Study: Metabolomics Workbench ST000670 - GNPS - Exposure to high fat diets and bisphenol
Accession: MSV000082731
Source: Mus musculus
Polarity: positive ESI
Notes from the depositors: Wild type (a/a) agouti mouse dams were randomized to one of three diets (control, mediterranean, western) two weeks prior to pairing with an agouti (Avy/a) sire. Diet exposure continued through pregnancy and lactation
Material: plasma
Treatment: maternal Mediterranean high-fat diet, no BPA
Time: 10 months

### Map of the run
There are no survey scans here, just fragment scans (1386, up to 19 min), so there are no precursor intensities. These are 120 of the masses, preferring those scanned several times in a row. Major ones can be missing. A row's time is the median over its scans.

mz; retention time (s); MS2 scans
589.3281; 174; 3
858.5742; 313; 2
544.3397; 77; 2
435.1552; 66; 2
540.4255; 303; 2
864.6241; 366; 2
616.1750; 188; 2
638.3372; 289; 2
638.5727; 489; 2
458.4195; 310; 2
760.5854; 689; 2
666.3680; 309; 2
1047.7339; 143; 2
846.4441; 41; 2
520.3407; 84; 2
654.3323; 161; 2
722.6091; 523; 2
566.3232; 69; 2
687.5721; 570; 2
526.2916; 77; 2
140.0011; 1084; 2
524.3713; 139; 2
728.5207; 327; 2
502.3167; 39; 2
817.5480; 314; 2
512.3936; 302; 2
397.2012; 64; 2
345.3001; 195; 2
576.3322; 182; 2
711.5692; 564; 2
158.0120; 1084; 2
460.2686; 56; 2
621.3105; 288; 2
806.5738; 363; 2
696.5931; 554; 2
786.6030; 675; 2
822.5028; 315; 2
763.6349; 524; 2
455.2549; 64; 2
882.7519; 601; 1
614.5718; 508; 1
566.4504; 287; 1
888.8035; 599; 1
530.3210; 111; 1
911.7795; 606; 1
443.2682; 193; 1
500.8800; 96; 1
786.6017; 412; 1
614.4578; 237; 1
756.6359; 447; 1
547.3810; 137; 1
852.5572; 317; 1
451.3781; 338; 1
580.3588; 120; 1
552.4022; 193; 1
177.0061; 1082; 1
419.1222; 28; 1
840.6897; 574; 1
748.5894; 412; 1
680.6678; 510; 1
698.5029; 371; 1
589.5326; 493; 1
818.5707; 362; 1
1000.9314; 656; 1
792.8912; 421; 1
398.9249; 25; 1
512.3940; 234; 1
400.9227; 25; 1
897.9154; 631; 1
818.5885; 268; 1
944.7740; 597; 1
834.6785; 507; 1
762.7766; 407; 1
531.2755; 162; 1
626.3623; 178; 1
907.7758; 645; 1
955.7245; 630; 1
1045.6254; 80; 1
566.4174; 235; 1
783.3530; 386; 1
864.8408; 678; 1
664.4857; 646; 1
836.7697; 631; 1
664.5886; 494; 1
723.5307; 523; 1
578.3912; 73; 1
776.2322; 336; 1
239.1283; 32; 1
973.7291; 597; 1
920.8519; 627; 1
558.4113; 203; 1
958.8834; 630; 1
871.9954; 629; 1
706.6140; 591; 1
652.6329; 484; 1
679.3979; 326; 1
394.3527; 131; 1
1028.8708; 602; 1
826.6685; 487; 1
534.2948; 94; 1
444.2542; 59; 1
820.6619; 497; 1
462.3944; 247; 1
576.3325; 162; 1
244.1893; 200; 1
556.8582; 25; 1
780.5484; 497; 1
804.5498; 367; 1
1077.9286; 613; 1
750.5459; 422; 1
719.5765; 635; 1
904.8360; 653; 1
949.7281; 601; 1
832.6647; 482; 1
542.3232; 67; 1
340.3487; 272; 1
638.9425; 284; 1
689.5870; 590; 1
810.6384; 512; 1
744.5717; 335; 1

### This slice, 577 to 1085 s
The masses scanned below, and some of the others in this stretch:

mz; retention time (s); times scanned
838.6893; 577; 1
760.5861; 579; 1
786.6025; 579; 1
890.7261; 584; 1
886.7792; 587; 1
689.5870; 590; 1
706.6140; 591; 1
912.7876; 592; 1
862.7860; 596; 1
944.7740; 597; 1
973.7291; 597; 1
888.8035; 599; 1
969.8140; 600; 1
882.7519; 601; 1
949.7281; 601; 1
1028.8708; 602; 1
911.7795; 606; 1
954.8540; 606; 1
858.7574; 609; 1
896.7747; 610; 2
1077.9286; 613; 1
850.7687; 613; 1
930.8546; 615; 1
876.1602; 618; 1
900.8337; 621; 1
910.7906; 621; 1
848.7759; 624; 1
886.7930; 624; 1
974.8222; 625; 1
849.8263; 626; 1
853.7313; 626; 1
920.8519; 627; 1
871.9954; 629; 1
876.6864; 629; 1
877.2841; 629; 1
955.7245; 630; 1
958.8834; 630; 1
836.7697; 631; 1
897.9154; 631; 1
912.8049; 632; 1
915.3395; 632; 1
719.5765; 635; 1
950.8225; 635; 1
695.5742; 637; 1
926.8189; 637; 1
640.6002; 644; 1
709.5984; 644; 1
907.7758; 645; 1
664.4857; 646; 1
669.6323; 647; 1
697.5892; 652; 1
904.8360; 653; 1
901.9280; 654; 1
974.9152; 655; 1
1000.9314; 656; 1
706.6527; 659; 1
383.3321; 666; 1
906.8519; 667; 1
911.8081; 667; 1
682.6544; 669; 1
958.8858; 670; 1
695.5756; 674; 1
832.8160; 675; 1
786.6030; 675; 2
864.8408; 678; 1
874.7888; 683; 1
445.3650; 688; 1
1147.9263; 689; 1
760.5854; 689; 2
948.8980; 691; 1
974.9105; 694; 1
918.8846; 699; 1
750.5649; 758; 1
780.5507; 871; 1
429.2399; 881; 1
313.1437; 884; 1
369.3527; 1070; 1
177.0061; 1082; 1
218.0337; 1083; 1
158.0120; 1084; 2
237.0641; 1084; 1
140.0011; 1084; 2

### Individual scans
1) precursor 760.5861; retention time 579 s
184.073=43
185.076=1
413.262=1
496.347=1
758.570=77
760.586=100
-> phosphatidylcholine; PC 34:1; C42H82NO8P; [M+H]+. Only the total of carbons and double bonds is known.
Peaks:
  m/z 184.073 C5H15NO4P+
  m/z 760.586 C42H83NO8P+ (precursor)

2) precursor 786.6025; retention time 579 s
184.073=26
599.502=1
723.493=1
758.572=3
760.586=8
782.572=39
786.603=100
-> phosphatidylcholine; PC 36:2; C44H84NO8P; [M+H]+.
Peaks:
  m/z 184.073 C5H15NO4P+
  m/z 758.572 C42H81NO8P+
  m/z 760.586 C42H83NO8P+
  m/z 786.603 C44H85NO8P+ (precursor)

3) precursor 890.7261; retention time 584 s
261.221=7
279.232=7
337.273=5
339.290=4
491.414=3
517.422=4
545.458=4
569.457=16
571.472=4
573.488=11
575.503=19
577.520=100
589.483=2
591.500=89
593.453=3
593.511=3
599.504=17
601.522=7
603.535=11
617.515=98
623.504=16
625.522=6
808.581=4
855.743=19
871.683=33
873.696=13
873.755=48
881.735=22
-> Tentative composition C57H96NO6+.
Peaks:
  m/z 261.221 C18H29O+
  m/z 279.232 C18H31O2+
  m/z 337.273 C21H37O3+
  m/z 545.458 C35H61O4+
  m/z 569.457 C37H61O4+
  m/z 571.472 C37H63O4+
  m/z 573.488 C37H65O4+
  m/z 575.503 C37H67O4+
  m/z 577.520 C37H69O4+
  m/z 591.500 C37H67O5+
  m/z 599.504 C39H67O4+
  m/z 601.522 C39H69O4+
  m/z 603.535 C39H71O4+
  m/z 617.515 C39H69O5+
  m/z 623.504 C41H67O4+
  m/z 625.522 C41H69O4+
  m/z 873.696 C57H93O6+

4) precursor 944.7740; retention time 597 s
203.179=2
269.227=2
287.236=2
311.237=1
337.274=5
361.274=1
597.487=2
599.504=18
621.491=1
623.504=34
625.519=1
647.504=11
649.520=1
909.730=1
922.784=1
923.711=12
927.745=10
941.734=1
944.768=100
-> triacylglycerol; TG 58:10; C61H98O6; [M+NH4]+. Only the total of carbons and double bonds is known.
Peaks:
  m/z 203.179 C15H23+
  m/z 269.227 C20H29+
  m/z 287.236 C20H31O+
  m/z 337.274 C21H37O3+
  m/z 597.487 C39H65O4+
  m/z 599.504 C39H67O4+
  m/z 623.504 C41H67O4+
  m/z 647.504 C43H67O4+
  m/z 927.745 C61H99O6+
  m/z 944.768 C61H102NO6+ (precursor)

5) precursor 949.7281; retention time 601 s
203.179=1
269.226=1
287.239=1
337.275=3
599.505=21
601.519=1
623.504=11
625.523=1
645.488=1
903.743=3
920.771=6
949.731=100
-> Comes out with scan 4, and the two masses fit one molecule, C61H98O6, as [M+NH4]+ there and [M+Na]+ here. That would make the ion C61H98NaO6+.
Peaks:
  m/z 337.275 C21H37O3+
  m/z 949.731 C61H98NaO6+ (precursor)

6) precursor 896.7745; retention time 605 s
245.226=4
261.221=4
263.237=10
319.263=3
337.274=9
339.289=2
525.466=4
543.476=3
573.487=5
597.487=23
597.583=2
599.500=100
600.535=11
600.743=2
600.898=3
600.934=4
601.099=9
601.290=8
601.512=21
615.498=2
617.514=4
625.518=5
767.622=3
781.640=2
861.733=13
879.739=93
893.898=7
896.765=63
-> Ion formula C57H102NO6+; adduct and structure open. Confidence 1.00.
Peaks:
  m/z 261.221 C18H29O+
  m/z 263.237 C18H31O+
  m/z 337.274 C21H37O3+
  m/z 573.487 C37H65O4+
  m/z 597.487 C39H65O4+
  m/z 599.500 C39H67O4+
  m/z 600.535 C39H70NO3+
  m/z 617.514 C39H69O5+
  m/z 625.518 C41H69O4+
  m/z 861.733 C57H97O5+
  m/z 879.739 C57H99O6+
  m/z 896.765 C57H102NO6+ (precursor)

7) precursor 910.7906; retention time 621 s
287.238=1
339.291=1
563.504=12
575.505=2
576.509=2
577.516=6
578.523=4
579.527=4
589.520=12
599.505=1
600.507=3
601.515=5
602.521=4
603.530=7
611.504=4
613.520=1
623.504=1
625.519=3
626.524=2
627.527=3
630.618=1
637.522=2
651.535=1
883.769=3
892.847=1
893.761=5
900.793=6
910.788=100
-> Ion formula C58H104NO6+; adduct and structure open. Confidence 0.96.
Peaks:
  m/z 287.238 C20H31O+
  m/z 339.291 C21H39O3+
  m/z 563.504 C36H67O4+
  m/z 575.505 C37H67O4+
  m/z 577.516 C37H69O4+
  m/z 589.520 C38H69O4+
  m/z 599.505 C39H67O4+
  m/z 601.515 C39H69O4+
  m/z 611.504 C40H67O4+
  m/z 613.520 C40H69O4+
  m/z 623.504 C41H67O4+
  m/z 625.519 C41H69O4+
  m/z 630.618 C42H80NO2+
  m/z 637.522 C42H69O4+
  m/z 651.535 C43H71O4+
  m/z 883.769 C57H103O6+
  m/z 893.761 C58H101O6+
  m/z 910.788 C58H104NO6+ (precursor)

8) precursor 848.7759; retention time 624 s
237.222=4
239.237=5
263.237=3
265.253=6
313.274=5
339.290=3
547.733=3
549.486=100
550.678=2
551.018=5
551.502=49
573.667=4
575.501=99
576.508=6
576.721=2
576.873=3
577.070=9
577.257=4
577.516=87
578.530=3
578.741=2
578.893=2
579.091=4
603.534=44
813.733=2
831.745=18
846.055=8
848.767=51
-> Lipid: TG 50:2 (C53H98O6, [M+NH4]+).
Peaks:
  m/z 239.237 C16H31O+
  m/z 265.253 C18H33O+
  m/z 313.274 C19H37O3+
  m/z 549.486 C35H65O4+
  m/z 551.502 C35H67O4+
  m/z 575.501 C37H67O4+
  m/z 577.516 C37H69O4+
  m/z 603.534 C39H71O4+
  m/z 831.745 C53H99O6+
  m/z 848.767 C53H102NO6+ (precursor)

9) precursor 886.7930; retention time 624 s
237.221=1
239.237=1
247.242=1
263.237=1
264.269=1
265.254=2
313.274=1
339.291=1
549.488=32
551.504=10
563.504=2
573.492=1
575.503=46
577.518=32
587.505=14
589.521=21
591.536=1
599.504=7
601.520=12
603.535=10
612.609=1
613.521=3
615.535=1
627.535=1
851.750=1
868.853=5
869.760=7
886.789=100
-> Tentative composition C56H104NO6+.
Peaks:
  m/z 265.254 C18H33O+
  m/z 549.488 C35H65O4+
  m/z 551.504 C35H67O4+
  m/z 575.503 C37H67O4+
  m/z 577.518 C37H69O4+
  m/z 587.505 C38H67O4+
  m/z 589.521 C38H69O4+
  m/z 599.504 C39H67O4+
  m/z 601.520 C39H69O4+
  m/z 603.535 C39H71O4+
  m/z 613.521 C40H69O4+
  m/z 869.760 C56H101O6+
  m/z 886.789 C56H104NO6+ (precursor)

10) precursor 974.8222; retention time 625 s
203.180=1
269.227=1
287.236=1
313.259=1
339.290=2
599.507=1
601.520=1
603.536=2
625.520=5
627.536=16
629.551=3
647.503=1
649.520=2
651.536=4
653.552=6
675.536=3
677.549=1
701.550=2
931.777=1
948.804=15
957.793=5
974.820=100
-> Ion formula C63H108NO6+; adduct and structure open. Confidence 0.94. Likely class: Glycerolipids.
Peaks:
  m/z 339.290 C21H39O3+
  m/z 601.520 C39H69O4+
  m/z 603.536 C39H71O4+
  m/z 625.520 C41H69O4+
  m/z 627.536 C41H71O4+
  m/z 629.551 C41H73O4+
  m/z 647.503 C43H67O4+
  m/z 649.520 C43H69O4+
  m/z 651.536 C43H71O4+
  m/z 653.552 C43H73O4+
  m/z 675.536 C45H71O4+
  m/z 701.550 C47H73O4+
  m/z 931.777 C61H103O6+
  m/z 948.804 C61H106NO6+
  m/z 957.793 C63H105O6+
  m/z 974.820 C63H108NO6+ (precursor)

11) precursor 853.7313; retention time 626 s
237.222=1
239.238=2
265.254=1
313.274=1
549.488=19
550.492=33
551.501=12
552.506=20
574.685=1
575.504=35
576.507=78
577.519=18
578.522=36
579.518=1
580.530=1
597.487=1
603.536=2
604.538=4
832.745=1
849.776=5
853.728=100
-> Comes out with scan 8, and the two masses fit one molecule, C53H98O6, as [M+NH4]+ there and [M+Na]+ here. That would make the ion C53H98NaO6+.

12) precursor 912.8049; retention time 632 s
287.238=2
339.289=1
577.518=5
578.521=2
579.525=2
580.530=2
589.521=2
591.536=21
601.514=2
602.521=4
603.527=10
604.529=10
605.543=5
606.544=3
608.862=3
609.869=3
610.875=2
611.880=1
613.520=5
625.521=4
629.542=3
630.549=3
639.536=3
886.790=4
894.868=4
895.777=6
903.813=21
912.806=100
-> Ion formula C58H106NO6+; adduct and structure open. Confidence 0.96.
Peaks:
  m/z 287.238 C20H31O+
  m/z 339.289 C21H39O3+
  m/z 577.518 C37H69O4+
  m/z 580.530 C36H70NO4+
  m/z 589.521 C38H69O4+
  m/z 591.536 C38H71O4+
  m/z 604.529 C38H70NO4+
  m/z 606.544 C38H72NO4+
  m/z 613.520 C40H69O4+
  m/z 625.521 C41H69O4+
  m/z 630.549 C40H72NO4+
  m/z 639.536 C42H71O4+
  m/z 886.790 C56H104NO6+
  m/z 895.777 C58H103O6+
  m/z 912.806 C58H106NO6+ (precursor)

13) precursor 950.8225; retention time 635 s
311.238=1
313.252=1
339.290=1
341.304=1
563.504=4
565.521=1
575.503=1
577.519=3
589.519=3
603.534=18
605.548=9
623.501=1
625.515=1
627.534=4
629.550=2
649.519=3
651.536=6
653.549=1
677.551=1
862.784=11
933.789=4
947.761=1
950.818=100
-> Ion formula C61H108NO6+; adduct and structure open. Confidence 0.99.
Peaks:
  m/z 313.252 C22H33O+
  m/z 339.290 C21H39O3+
  m/z 563.504 C36H67O4+
  m/z 565.521 C36H69O4+
  m/z 575.503 C37H67O4+
  m/z 577.519 C37H69O4+
  m/z 589.519 C38H69O4+
  m/z 603.534 C39H71O4+
  m/z 605.548 C39H73O4+
  m/z 623.501 C41H67O4+
  m/z 625.515 C41H69O4+
  m/z 627.534 C41H71O4+
  m/z 629.550 C41H73O4+
  m/z 649.519 C43H69O4+
  m/z 651.536 C43H71O4+
  m/z 653.549 C43H73O4+
  m/z 677.551 C45H73O4+
  m/z 933.789 C61H105O6+
  m/z 950.818 C61H108NO6+ (precursor)

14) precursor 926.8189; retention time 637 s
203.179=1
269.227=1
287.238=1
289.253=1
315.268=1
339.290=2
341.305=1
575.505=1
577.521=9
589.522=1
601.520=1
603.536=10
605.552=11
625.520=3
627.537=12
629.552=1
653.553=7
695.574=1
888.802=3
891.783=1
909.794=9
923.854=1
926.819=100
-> Ion formula C59H108NO6+; adduct and structure open. Confidence 1.00.
Peaks:
  m/z 203.179 C15H23+
  m/z 269.227 C20H29+
  m/z 287.238 C20H31O+
  m/z 289.253 C20H33O+
  m/z 315.268 C22H35O+
  m/z 339.290 C21H39O3+
  m/z 341.305 C21H41O3+
  m/z 575.505 C37H67O4+
  m/z 577.521 C37H69O4+
  m/z 589.522 C38H69O4+
  m/z 601.520 C39H69O4+
  m/z 603.536 C39H71O4+
  m/z 605.552 C39H73O4+
  m/z 625.520 C41H69O4+
  m/z 627.537 C41H71O4+
  m/z 629.552 C41H73O4+
  m/z 653.553 C43H73O4+
  m/z 888.802 C56H106NO6+
  m/z 891.783 C59H103O5+
  m/z 909.794 C59H105O6+
  m/z 926.819 C59H108NO6+ (precursor)

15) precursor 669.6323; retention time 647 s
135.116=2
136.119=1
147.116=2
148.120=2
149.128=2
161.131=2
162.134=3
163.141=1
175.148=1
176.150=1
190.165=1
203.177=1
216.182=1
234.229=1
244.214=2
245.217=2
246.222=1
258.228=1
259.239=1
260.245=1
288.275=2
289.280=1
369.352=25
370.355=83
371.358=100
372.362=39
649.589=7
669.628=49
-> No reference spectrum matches. Ranked ion formulas (unconfirmed): C44H81N2O2+ 0.63.

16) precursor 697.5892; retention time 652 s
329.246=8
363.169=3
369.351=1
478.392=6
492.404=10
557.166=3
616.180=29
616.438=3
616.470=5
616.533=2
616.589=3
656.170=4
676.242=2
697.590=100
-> Tentative composition C49H77O2+. A better scan would help confirm this.

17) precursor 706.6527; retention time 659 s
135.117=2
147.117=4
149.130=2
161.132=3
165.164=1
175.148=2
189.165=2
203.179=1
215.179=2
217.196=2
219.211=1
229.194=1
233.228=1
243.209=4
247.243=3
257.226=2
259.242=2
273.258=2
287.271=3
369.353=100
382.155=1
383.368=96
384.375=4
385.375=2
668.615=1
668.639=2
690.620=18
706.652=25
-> cholesteryl ester; CE 21:3; C48H80O2; [M+NH4]+. The chain is known only by its carbons and double bonds.
Peaks:
  m/z 369.353 C27H45+
  m/z 383.368 C28H47+
  m/z 690.620 C47H80NO2+
  m/z 706.652 C48H84NO2+ (precursor)

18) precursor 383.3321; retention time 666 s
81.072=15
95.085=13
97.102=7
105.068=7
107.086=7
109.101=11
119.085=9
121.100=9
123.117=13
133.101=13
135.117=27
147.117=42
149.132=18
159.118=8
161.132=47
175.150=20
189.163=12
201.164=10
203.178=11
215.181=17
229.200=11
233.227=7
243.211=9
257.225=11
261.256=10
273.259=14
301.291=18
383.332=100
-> The ion is best explained as C27H43O+.
Peaks:
  m/z 95.085 C7H11+
  m/z 97.102 C7H13+
  m/z 107.086 C8H11+
  m/z 109.101 C8H13+
  m/z 119.085 C9H11+
  m/z 121.100 C9H13+
  m/z 123.117 C9H15+
  m/z 133.101 C10H13+
  m/z 135.117 C10H15+
  m/z 147.117 C11H15+
  m/z 149.132 C11H17+
  m/z 159.118 C12H15+
  m/z 161.132 C12H17+
  m/z 175.150 C13H19+
  m/z 189.163 C14H21+
  m/z 201.164 C15H21+
  m/z 203.178 C15H23+
  m/z 215.181 C16H23+
  m/z 233.227 C17H29+
  m/z 243.211 C18H27+
  m/z 257.225 C19H29+
  m/z 261.256 C19H33+
  m/z 273.259 C20H33+
  m/z 301.291 C22H37+
  m/z 383.332 C27H43O+ (precursor)

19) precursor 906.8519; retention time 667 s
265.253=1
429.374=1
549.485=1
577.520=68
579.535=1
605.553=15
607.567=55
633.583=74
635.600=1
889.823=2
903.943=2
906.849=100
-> Level 3: TG 54:1 | C57H108O6 | [M+NH4]+.
Peaks:
  m/z 577.520 C37H69O4+
  m/z 605.553 C39H73O4+
  m/z 607.567 C39H75O4+
  m/z 633.583 C41H77O4+
  m/z 906.849 C57H112NO6+ (precursor)

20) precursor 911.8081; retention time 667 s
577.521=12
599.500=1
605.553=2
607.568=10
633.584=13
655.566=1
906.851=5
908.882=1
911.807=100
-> Elutes with scan 19, and the two masses fit one molecule, C57H108O6, as [M+NH4]+ there and [M+Na]+ here. So this ion is probably C57H108NaO6+.

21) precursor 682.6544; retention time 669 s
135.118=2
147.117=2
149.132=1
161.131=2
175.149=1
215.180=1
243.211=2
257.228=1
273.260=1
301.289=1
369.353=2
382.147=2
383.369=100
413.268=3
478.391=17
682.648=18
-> Ion formula C46H84NO2+; adduct and structure open. Confidence 0.99. Likely class: Steroids and steroid derivatives.
Peaks:
  m/z 383.369 C28H47+
  m/z 682.648 C46H84NO2+ (precursor)

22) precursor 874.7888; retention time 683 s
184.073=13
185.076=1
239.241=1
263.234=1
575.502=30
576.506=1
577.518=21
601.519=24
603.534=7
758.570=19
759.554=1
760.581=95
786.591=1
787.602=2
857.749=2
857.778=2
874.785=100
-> Lipid: TG 52:3 (C55H100O6, [M+NH4]+).
Peaks:
  m/z 575.502 C37H67O4+
  m/z 577.518 C37H69O4+
  m/z 601.519 C39H69O4+
  m/z 603.534 C39H71O4+
  m/z 874.785 C55H104NO6+ (precursor)

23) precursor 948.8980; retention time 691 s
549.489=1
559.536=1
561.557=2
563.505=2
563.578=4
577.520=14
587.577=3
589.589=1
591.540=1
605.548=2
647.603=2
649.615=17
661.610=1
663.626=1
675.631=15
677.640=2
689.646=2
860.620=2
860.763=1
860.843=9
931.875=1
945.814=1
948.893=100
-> Ion formula C60H118NO6+; adduct and structure open. Confidence 1.00. Likely class: Glycerolipids.
Peaks:
  m/z 549.489 C35H65O4+
  m/z 561.557 C38H73O2+
  m/z 563.505 C36H67O4+
  m/z 563.578 C38H75O2+
  m/z 577.520 C37H69O4+
  m/z 587.577 C40H75O2+
  m/z 589.589 C40H77O2+
  m/z 591.540 C38H71O4+
  m/z 605.548 C39H73O4+
  m/z 647.603 C42H79O4+
  m/z 649.615 C42H81O4+
  m/z 661.610 C43H81O4+
  m/z 663.626 C43H83O4+
  m/z 675.631 C44H83O4+
  m/z 677.640 C44H85O4+
  m/z 689.646 C45H85O4+
  m/z 860.843 C56H110NO4+
  m/z 931.875 C60H115O6+
  m/z 948.893 C60H118NO6+ (precursor)

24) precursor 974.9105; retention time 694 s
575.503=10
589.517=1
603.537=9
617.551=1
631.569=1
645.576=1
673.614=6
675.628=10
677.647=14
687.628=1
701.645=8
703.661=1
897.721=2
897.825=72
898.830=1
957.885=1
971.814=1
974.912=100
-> Tentative composition C62H120NO6+.
Peaks:
  m/z 575.503 C37H67O4+
  m/z 603.537 C39H71O4+
  m/z 673.614 C44H81O4+
  m/z 675.628 C44H83O4+
  m/z 677.647 C44H85O4+
  m/z 701.645 C46H85O4+
  m/z 897.825 C59H109O5+
  m/z 974.912 C62H120NO6+ (precursor)

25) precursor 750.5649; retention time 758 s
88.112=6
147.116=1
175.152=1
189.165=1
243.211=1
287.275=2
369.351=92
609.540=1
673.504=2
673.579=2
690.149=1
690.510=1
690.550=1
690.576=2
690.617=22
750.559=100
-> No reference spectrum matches. Ranked ion formulas (unconfirmed): C40H81NO9P+ 0.48. Low-mass fragments fit 88.112 C5H14N+.

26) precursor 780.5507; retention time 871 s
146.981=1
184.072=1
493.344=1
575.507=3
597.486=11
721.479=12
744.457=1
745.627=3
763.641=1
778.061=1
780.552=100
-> Tentative composition C42H80NNaO8P+. The call may need more than this one scan. Confidence 0.59.
Peaks:
  m/z 146.981 C2H5NaO4P+
  m/z 721.479 C39H71NaO8P+
  m/z 780.552 C42H80NNaO8P+ (precursor)

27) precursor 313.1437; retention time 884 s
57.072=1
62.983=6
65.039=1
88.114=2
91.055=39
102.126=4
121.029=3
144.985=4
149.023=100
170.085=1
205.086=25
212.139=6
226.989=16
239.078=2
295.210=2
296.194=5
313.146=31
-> Likely Benzyl butyl phthalate, CCCCOC(=O)c1ccccc1C(=O)OCc1ccccc1 or a close isomer (C19H20O4, [M+H]+). Confidence 0.79.
Possible structures for C19H20O4 [M+H]+ (probability):
  Benzyl butyl phthalate, CCCCOC(=O)c1ccccc1C(=O)OCc1ccccc1 (0.44)
  not listed (0.56)
Peaks:
  m/z 91.055 C7H7+
  m/z 149.023 C8H5O3+
  m/z 205.086 C12H13O3+
  m/z 313.146 C19H21O4+ (precursor)

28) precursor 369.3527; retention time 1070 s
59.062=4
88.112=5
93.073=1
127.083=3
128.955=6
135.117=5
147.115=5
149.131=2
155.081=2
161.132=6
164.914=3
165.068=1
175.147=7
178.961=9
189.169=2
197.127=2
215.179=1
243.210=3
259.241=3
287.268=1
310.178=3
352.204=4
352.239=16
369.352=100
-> Tentative composition C27H45+. The call may need more than this one scan.

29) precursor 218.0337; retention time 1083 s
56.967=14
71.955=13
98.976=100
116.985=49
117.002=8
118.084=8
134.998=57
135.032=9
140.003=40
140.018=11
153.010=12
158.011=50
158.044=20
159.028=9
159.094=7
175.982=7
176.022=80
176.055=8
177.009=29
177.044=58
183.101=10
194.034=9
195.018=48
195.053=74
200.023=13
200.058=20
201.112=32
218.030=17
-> Likely metal adduct ion. Confidence 0.67.

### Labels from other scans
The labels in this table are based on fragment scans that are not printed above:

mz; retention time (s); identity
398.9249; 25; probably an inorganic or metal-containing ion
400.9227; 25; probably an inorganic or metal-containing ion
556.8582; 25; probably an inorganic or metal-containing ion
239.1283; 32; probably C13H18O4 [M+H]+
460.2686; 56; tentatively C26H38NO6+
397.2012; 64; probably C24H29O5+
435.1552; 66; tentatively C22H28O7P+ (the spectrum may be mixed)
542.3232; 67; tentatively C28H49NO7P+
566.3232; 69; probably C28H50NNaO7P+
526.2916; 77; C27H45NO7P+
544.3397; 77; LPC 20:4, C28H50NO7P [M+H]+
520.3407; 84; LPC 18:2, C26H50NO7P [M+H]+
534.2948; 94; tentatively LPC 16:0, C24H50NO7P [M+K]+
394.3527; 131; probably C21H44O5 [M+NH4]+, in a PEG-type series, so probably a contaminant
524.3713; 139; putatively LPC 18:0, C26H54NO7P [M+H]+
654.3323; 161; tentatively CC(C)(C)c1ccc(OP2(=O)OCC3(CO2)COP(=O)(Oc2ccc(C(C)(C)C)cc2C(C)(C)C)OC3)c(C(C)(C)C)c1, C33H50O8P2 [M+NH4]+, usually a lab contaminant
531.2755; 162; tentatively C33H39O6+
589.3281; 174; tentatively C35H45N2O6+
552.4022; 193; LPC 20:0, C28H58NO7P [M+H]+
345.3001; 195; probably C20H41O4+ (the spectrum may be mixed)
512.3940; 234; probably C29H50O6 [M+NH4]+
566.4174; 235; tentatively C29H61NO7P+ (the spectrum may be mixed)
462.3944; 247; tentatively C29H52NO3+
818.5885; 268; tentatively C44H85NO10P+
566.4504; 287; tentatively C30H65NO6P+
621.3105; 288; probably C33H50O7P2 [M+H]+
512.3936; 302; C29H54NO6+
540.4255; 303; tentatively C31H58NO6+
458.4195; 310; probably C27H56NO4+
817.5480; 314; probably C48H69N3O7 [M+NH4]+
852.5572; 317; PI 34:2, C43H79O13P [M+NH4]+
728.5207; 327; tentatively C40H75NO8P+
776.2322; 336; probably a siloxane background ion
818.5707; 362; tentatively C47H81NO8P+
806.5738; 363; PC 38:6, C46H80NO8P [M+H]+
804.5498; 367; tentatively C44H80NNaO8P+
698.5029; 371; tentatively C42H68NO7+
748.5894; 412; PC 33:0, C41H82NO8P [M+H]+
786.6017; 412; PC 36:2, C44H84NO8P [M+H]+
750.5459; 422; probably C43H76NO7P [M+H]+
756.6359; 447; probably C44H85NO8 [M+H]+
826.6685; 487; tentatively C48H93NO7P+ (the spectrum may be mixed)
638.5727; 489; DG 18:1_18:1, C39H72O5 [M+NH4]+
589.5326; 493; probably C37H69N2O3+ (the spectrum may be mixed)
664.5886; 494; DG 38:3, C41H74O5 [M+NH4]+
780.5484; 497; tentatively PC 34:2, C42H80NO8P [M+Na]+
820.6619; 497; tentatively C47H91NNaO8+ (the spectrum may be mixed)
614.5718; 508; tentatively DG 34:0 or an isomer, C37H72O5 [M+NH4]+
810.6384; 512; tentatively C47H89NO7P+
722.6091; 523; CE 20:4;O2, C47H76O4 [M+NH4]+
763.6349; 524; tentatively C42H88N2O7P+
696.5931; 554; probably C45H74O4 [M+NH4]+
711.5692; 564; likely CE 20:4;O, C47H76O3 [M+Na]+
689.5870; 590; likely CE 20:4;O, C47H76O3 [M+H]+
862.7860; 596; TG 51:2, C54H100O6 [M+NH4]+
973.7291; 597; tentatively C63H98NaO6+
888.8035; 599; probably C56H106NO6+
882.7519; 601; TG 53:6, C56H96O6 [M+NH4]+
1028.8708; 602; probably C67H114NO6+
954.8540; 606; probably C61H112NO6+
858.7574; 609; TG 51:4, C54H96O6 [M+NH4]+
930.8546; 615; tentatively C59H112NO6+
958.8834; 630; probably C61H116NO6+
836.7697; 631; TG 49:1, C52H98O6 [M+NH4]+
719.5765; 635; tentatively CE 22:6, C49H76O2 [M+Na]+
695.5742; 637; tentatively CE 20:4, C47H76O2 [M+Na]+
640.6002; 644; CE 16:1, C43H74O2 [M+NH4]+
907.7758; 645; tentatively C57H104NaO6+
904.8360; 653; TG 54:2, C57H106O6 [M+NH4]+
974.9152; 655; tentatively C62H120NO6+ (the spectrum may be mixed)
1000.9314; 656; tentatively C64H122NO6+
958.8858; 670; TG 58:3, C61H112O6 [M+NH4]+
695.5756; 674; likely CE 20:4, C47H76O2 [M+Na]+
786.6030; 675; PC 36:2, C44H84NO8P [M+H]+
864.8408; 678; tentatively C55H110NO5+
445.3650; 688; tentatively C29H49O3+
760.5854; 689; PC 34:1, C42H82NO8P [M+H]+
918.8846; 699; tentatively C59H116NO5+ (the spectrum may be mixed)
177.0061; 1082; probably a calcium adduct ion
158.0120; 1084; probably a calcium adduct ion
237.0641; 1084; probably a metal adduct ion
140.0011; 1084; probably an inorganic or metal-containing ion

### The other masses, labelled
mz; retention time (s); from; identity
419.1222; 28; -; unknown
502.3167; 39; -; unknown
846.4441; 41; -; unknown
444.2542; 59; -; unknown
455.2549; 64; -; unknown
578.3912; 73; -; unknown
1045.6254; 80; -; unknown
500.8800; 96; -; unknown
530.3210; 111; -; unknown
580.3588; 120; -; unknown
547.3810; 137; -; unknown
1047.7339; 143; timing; probably [2M+H]+ of the molecule that gives 524.3713 (putatively LPC 18:0)
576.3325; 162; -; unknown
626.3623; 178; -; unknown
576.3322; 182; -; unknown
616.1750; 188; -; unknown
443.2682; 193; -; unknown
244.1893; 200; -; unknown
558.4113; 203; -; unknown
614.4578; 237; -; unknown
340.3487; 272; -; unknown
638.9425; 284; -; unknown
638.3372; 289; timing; probably [M+NH4]+ of the molecule that gives 621.3105 (C33H50O7P2)
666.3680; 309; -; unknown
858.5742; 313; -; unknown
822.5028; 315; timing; probably [M+Na]+ of the molecule that gives 817.5480 (C48H69N3O7)
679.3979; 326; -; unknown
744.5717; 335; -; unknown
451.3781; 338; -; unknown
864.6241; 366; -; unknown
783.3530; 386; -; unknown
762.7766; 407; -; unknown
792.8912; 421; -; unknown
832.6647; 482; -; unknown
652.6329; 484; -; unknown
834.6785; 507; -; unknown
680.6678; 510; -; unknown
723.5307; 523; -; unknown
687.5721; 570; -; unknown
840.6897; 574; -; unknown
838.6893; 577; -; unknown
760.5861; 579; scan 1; PC 34:1, C42H82NO8P [M+H]+
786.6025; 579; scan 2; PC 36:2, C44H84NO8P [M+H]+
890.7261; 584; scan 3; tentatively C57H96NO6+
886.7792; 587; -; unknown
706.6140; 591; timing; probably [M+NH4]+ of the molecule that gives 689.5870 (likely CE 20:4;O)
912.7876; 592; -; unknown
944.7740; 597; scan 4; TG 58:10, C61H98O6 [M+NH4]+
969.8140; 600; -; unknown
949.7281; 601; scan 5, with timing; probably [M+Na]+ of the molecule that gives 944.7740 (TG 58:10)
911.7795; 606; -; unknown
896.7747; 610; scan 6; C57H102NO6+
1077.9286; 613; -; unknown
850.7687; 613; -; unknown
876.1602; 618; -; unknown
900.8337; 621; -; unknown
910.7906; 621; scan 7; C58H104NO6+
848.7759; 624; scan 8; TG 50:2, C53H98O6 [M+NH4]+
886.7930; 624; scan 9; tentatively C56H104NO6+
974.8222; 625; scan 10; C63H108NO6+
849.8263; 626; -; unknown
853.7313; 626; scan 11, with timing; probably [M+Na]+ of the molecule that gives 848.7759 (TG 50:2)
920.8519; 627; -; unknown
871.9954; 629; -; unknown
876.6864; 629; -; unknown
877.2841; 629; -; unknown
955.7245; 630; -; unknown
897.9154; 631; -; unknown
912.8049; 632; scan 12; C58H106NO6+
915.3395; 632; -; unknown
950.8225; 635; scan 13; C61H108NO6+
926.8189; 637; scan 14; C59H108NO6+
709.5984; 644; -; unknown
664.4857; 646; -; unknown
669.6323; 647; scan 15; unknown
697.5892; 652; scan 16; tentatively C49H77O2+
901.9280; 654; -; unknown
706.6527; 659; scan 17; CE 21:3, C48H80O2 [M+NH4]+
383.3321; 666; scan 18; C27H43O+
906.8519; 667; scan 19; TG 54:1, C57H108O6 [M+NH4]+
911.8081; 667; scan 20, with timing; probably [M+Na]+ of the molecule that gives 906.8519 (TG 54:1)
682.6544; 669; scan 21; C46H84NO2+
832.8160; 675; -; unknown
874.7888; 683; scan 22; TG 52:3, C55H100O6 [M+NH4]+
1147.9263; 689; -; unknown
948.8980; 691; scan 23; C60H118NO6+
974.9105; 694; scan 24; tentatively C62H120NO6+
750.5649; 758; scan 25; unknown
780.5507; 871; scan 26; tentatively C42H80NNaO8P+
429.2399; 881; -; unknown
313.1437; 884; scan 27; likely Benzyl butyl phthalate or an isomer, C19H20O4 [M+H]+, usually a lab contaminant
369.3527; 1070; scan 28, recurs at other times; tentatively C27H45+ (perhaps background, or a peak's tail)
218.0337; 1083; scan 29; probably a metal adduct ion

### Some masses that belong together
- At 139 s, 2 masses probably come from one molecule, putatively LPC 18:0 (C26H54NO7P): 524.3713 [M+H]+ and 1047.7339 [2M+H]+.
- At 288 s, 2 masses probably come from one molecule, C33H50O7P2: 621.3105 [M+H]+ and 638.3372 [M+NH4]+.
- At 314 s, 2 masses probably come from one molecule, C48H69N3O7: 817.5480 [M+NH4]+ and 822.5028 [M+Na]+.
- At 590 s, 2 masses probably come from one molecule, likely CE 20:4;O (C47H76O3): 689.5870 [M+H]+ and 706.6140 [M+NH4]+.
- At 597 s, 2 masses probably come from one molecule, TG 58:10 (C61H98O6): 944.7740 [M+NH4]+ and 949.7281 [M+Na]+.
- At 624 s, 2 masses probably come from one molecule, TG 50:2 (C53H98O6): 848.7759 [M+NH4]+ and 853.7313 [M+Na]+.
- At 667 s, 2 masses probably come from one molecule, TG 54:1 (C57H108O6): 906.8519 [M+NH4]+ and 911.8081 [M+Na]+.